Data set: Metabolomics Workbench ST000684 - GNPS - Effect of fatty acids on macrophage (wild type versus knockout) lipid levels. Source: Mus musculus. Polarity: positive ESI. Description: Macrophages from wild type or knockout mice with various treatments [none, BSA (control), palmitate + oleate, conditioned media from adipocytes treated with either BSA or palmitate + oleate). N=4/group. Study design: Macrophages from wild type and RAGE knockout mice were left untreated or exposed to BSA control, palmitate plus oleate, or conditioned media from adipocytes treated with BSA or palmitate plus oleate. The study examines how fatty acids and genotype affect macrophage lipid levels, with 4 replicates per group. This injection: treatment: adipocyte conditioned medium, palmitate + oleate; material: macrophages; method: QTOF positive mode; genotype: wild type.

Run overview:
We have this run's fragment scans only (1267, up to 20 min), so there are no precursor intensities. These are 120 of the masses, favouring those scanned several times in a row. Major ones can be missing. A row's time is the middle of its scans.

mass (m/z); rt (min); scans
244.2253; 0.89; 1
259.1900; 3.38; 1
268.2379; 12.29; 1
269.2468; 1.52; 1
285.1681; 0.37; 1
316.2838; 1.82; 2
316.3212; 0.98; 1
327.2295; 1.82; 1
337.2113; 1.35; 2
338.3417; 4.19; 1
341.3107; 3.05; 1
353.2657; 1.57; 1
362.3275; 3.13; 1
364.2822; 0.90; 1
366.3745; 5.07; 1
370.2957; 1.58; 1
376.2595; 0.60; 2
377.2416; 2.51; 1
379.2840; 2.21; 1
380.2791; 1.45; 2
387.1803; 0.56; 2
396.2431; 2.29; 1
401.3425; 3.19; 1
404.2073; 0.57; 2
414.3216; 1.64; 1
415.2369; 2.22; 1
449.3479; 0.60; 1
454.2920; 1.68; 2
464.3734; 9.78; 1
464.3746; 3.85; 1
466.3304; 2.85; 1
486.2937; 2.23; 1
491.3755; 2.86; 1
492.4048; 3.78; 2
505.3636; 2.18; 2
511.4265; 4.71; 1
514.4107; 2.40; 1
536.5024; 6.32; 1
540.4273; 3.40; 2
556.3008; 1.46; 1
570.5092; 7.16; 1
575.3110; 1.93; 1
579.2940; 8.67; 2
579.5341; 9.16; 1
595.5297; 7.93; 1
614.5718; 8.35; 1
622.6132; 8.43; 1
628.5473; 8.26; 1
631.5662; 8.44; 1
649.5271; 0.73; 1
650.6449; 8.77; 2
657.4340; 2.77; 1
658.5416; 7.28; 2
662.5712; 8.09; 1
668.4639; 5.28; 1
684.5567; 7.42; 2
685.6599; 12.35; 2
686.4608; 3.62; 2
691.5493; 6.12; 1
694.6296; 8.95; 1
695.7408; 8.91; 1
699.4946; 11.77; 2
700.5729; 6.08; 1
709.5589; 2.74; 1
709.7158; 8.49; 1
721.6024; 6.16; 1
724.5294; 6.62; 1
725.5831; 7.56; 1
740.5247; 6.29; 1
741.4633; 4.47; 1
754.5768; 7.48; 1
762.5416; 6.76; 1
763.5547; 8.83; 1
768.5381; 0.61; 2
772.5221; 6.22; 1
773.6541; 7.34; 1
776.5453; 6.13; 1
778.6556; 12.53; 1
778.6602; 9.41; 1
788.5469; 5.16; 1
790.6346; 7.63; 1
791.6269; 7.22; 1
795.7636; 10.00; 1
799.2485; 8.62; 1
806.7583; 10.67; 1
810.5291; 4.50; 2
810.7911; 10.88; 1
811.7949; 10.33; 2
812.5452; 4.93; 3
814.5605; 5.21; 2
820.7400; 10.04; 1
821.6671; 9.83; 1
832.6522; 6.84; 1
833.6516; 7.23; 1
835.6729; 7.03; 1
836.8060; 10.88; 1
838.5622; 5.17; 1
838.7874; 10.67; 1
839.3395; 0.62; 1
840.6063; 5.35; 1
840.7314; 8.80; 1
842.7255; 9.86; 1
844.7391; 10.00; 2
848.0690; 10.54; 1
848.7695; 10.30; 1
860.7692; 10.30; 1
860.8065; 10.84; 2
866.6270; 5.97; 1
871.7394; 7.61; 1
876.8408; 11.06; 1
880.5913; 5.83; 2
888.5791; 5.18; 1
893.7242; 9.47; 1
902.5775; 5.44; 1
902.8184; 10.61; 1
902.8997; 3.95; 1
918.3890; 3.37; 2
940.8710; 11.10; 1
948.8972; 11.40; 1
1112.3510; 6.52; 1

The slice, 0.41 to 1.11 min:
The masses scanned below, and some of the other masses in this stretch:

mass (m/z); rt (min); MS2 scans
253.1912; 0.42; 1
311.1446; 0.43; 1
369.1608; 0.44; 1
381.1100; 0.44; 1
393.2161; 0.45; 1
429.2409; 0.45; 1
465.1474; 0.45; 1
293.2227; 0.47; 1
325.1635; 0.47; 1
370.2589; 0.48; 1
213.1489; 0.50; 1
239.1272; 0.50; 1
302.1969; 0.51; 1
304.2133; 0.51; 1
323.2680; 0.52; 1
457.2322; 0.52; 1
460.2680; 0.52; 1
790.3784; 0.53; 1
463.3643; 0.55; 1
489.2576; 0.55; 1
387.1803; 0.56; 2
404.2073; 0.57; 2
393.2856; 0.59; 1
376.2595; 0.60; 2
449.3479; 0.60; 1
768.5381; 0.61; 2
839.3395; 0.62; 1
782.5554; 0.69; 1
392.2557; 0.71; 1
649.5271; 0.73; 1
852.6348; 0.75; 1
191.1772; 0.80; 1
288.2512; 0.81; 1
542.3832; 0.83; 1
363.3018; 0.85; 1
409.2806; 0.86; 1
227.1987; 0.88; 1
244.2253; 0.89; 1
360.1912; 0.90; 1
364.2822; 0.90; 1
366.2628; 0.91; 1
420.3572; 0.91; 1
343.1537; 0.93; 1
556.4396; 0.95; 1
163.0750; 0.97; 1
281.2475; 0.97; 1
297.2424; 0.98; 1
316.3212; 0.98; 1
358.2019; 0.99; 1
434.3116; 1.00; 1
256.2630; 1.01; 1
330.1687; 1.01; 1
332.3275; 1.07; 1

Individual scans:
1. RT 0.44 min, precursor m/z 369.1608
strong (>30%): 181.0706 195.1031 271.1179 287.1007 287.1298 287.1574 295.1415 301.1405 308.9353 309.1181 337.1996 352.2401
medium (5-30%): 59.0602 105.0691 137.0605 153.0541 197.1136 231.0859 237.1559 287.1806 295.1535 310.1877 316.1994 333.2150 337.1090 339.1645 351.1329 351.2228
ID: Fragments with one fitting formula: 137.0605 C8H9O2+, 105.0691 C8H9+, 59.0602 C2H7N2+.

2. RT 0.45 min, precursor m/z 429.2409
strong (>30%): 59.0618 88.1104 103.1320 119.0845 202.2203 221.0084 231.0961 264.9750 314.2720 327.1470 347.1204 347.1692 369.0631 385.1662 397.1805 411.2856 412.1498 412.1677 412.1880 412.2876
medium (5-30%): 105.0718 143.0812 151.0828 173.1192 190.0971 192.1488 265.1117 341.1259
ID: Fragments with one fitting formula: 143.0812 C6H11N2O2+.

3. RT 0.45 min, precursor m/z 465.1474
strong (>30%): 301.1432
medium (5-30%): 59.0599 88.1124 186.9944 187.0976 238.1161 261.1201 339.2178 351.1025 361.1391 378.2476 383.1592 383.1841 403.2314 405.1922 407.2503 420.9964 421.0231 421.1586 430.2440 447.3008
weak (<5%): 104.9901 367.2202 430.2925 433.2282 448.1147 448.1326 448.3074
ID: Fragments with one fitting formula: 88.1124 C5H14N+, 59.0599 C2H7N2+.

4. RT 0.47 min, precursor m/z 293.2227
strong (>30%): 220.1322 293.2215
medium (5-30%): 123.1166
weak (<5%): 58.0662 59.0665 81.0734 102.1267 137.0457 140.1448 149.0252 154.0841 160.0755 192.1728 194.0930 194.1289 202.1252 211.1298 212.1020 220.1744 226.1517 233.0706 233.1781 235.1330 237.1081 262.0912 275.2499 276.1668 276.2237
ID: Likely endomide, CCN(CC)C(=O)C1C2C=CC(C2)C1C(=O)N(CC)CC (C17H28N2O2, [M+H]+). Estimated probability 0.70.
Peaks: 102.1267 C6H16N+; 123.1166 C9H15+; 160.0755 C10H10NO+; 220.1322 C13H18NO2+ (piece *C(=O)C1C2C=CC(C2)C1C(=O)N(CC)CC); 293.2215 precursor
Ranked candidates for C17H28N2O2 [M+H]+: endomide, CCN(CC)C(=O)C1C2C=CC(C2)C1C(=O)N(CC)CC: 0.70; none of these: 0.30

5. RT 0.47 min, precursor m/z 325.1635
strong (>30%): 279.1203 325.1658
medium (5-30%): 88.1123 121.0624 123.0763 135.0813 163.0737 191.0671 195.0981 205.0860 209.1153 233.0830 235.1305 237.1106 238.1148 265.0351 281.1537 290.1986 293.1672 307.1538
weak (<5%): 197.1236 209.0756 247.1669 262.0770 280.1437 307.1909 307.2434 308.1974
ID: Neutral losses: C2H6O to 279.1203. Fragments with one fitting formula: 135.0813 C9H11O+, 88.1123 C5H14N+.

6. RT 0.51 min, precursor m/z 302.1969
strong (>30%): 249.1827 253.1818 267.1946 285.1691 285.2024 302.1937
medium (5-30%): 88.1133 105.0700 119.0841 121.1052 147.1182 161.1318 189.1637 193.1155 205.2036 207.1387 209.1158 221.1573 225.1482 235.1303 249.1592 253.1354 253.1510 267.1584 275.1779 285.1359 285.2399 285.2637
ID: Tentative composition C15H28NO5+.

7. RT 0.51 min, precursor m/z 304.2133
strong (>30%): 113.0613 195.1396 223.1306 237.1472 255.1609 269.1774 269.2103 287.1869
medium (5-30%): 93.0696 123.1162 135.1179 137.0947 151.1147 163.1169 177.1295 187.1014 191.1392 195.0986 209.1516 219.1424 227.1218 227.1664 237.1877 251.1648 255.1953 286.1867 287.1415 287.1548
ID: Neutral losses: NH3 to 287.1869. Fragments with one fitting formula: 123.1162 C9H15+, 93.0696 C7H9+.

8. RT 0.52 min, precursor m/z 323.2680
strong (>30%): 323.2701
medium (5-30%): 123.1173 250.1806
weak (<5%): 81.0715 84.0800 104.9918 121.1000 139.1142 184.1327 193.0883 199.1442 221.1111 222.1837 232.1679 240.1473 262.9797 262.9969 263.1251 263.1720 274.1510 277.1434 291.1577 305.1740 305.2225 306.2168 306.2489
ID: Fragments with one fitting formula: 123.1173 C9H15+. Ranked ion formulas (unconfirmed): C19H35N2O2+ 0.18.

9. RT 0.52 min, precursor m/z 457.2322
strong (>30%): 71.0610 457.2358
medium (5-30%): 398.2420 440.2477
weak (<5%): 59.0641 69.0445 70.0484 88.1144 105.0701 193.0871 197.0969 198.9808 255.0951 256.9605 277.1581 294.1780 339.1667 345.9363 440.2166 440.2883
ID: Fragments with one fitting formula: 71.0610 C3H7N2+, 69.0445 C3H5N2+.

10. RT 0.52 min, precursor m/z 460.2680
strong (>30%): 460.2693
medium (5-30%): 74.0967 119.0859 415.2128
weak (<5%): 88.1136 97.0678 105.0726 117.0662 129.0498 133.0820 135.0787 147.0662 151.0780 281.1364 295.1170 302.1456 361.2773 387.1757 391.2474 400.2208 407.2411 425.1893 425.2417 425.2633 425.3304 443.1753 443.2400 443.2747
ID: Tentative composition C26H38NO6+. Estimated probability 0.59.
Peaks: 74.0967 C4H12N+; 119.0859 C9H11+; 281.1364 C15H21O5+; 295.1170 C15H19O6+; 415.2128 C24H31O6+ (loss of C2H7N); 460.2693 precursor

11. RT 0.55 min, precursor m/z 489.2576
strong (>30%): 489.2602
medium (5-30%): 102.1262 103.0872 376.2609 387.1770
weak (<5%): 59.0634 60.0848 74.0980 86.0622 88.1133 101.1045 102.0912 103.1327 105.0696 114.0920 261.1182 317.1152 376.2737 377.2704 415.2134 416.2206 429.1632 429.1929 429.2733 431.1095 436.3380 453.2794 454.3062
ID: Fragments with one fitting formula: 114.0920 C6H12NO+, 103.0872 C4H11N2O+.

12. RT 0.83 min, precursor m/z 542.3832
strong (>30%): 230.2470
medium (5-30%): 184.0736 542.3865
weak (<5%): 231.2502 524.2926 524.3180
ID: Ranked ion formulas (unconfirmed): C33H52NO5+ 0.20.

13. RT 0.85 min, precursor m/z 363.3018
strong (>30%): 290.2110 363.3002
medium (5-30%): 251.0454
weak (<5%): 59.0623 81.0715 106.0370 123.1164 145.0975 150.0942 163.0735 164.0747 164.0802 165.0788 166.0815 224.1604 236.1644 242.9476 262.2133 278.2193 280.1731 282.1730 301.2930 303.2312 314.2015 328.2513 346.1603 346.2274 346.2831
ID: Tentative composition C22H39N2O2+. Estimated probability 0.62.
Peaks: 123.1164 C9H15+; 290.2110 C18H28NO2+ (loss of C4H11N); 303.2312 C20H31O2+ (loss of C2H8N2); 363.3002 precursor

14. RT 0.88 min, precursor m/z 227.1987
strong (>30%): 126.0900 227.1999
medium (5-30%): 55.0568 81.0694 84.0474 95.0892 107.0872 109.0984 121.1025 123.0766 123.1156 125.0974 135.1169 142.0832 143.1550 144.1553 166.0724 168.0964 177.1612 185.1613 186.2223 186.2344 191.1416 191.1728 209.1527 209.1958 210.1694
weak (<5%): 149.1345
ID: Fragments with one fitting formula: 81.0694 C6H9+.

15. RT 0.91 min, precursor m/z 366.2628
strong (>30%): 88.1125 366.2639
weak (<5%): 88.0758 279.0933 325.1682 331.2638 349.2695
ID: Tentative composition C21H36NO4+. Estimated probability 0.85.
Peaks: 88.1125 C5H14N+; 366.2639 precursor
Ranked candidates for C21H35NO4 [M+H]+: CCCCCCCCCCCCNC(Cc1ccc(O)c(O)c1)C(=O)O: 0.07; none of these: 0.93

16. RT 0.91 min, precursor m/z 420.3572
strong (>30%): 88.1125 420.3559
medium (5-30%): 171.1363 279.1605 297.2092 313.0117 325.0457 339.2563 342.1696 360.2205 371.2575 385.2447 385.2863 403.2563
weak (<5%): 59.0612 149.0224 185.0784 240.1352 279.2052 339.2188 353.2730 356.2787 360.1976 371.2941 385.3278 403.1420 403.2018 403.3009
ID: Fragments with one fitting formula: 88.1125 C5H14N+, 59.0612 C2H7N2+.

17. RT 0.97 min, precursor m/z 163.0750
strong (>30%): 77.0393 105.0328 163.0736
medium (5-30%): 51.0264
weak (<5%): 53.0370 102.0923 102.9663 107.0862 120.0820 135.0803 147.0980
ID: Ranked ion formulas (unconfirmed): C10H11O2+ 0.87. Assuming C10H11O2+: fragments: 105.0328 C7H5O+, 77.0393 C6H5+.

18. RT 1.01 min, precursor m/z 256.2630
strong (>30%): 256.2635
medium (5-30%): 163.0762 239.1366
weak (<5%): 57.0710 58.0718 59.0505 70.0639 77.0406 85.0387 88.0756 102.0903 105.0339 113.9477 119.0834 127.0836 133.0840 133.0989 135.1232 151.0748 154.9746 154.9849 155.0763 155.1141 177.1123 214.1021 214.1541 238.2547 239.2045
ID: Fragments with one fitting formula: 88.0756 C4H10NO+.

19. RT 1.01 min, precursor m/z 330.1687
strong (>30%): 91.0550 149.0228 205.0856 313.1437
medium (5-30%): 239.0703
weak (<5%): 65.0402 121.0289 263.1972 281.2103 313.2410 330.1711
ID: Tentatively Benzyl butyl phthalate, CCCCOC(=O)c1ccccc1C(=O)OCc1ccccc1 or a related isomer (C19H20O4, [M+NH4]+). Estimated probability 0.66. Likely class: Benzene and substituted derivatives.
Peaks: 91.0550 C7H7+; 149.0228 C8H5O3+; 205.0856 C12H13O3+; 313.1437 C19H21O4+ (loss of NH3); 330.1711 precursor

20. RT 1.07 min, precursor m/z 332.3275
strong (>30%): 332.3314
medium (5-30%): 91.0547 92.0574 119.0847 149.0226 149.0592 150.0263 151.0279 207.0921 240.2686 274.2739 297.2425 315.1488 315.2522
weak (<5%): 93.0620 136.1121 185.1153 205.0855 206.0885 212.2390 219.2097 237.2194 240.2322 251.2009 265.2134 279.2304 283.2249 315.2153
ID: Fragments with one fitting formula: 119.0847 C9H11+, 91.0547 C7H7+. Commonly read as 91.0547 (benzyl or tropylium), though other structures fit.

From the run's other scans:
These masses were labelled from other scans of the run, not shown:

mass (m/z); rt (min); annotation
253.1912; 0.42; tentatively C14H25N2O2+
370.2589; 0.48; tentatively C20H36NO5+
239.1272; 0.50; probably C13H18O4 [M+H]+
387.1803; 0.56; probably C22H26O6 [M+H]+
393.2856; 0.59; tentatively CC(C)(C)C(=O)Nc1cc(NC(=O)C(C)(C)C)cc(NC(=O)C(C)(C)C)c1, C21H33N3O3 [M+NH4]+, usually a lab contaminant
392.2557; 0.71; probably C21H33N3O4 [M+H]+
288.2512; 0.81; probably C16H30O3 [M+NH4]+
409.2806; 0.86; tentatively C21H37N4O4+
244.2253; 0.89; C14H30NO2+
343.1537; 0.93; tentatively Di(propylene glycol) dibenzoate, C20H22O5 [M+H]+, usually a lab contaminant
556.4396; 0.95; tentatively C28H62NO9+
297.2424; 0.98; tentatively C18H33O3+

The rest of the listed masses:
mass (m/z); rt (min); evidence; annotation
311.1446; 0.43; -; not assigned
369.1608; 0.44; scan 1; not assigned
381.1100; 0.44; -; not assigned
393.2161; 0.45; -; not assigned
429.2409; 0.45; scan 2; not assigned
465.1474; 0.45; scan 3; not assigned
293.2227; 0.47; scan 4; likely endomide, C17H28N2O2 [M+H]+
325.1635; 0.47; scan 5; not assigned
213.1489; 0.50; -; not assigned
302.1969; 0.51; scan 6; tentatively C15H28NO5+
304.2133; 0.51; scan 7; not assigned
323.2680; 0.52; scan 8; not assigned
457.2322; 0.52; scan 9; not assigned
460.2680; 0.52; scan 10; tentatively C26H38NO6+
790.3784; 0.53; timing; probably [2M+NH4]+ of the molecule that gives 387.1803 (C22H26O6)
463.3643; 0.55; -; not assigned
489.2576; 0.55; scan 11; not assigned
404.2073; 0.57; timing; probably [M+NH4]+ of the molecule that gives 387.1803 (C22H26O6)
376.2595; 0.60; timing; probably [M+H]+ of the molecule that gives 393.2856 (C21H33N3O3), usually a lab contaminant
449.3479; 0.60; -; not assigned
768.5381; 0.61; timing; probably [2M+NH4]+ of the molecule that gives 393.2856 (C21H33N3O3), usually a lab contaminant
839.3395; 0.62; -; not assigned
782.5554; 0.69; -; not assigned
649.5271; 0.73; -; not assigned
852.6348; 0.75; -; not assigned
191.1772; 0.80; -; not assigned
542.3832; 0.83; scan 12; not assigned
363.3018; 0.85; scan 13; tentatively C22H39N2O2+
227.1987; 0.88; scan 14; not assigned
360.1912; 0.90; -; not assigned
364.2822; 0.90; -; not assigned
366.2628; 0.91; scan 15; tentatively C21H36NO4+
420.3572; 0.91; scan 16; not assigned
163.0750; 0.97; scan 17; not assigned
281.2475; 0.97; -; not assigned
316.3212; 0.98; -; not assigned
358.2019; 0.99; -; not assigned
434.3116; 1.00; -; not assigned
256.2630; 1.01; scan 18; not assigned
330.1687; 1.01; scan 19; tentatively Benzyl butyl phthalate or an isomer, C19H20O4 [M+NH4]+, usually a lab contaminant
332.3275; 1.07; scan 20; not assigned

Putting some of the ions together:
- At 0.56 min, 3 masses probably come from one molecule, C22H26O6: 387.1803 [M+H]+, 404.2073 [M+NH4]+ and 790.3784 [2M+NH4]+.
- At 0.59 min, 3 masses probably come from one molecule, tentatively CC(C)(C)C(=O)Nc1cc(NC(=O)C(C)(C)C)cc(NC(=O)C(C)(C)C)c1 (C21H33N3O3), usually a lab contaminant: 393.2856 [M+NH4]+, 376.2595 [M+H]+ and 768.5381 [2M+NH4]+.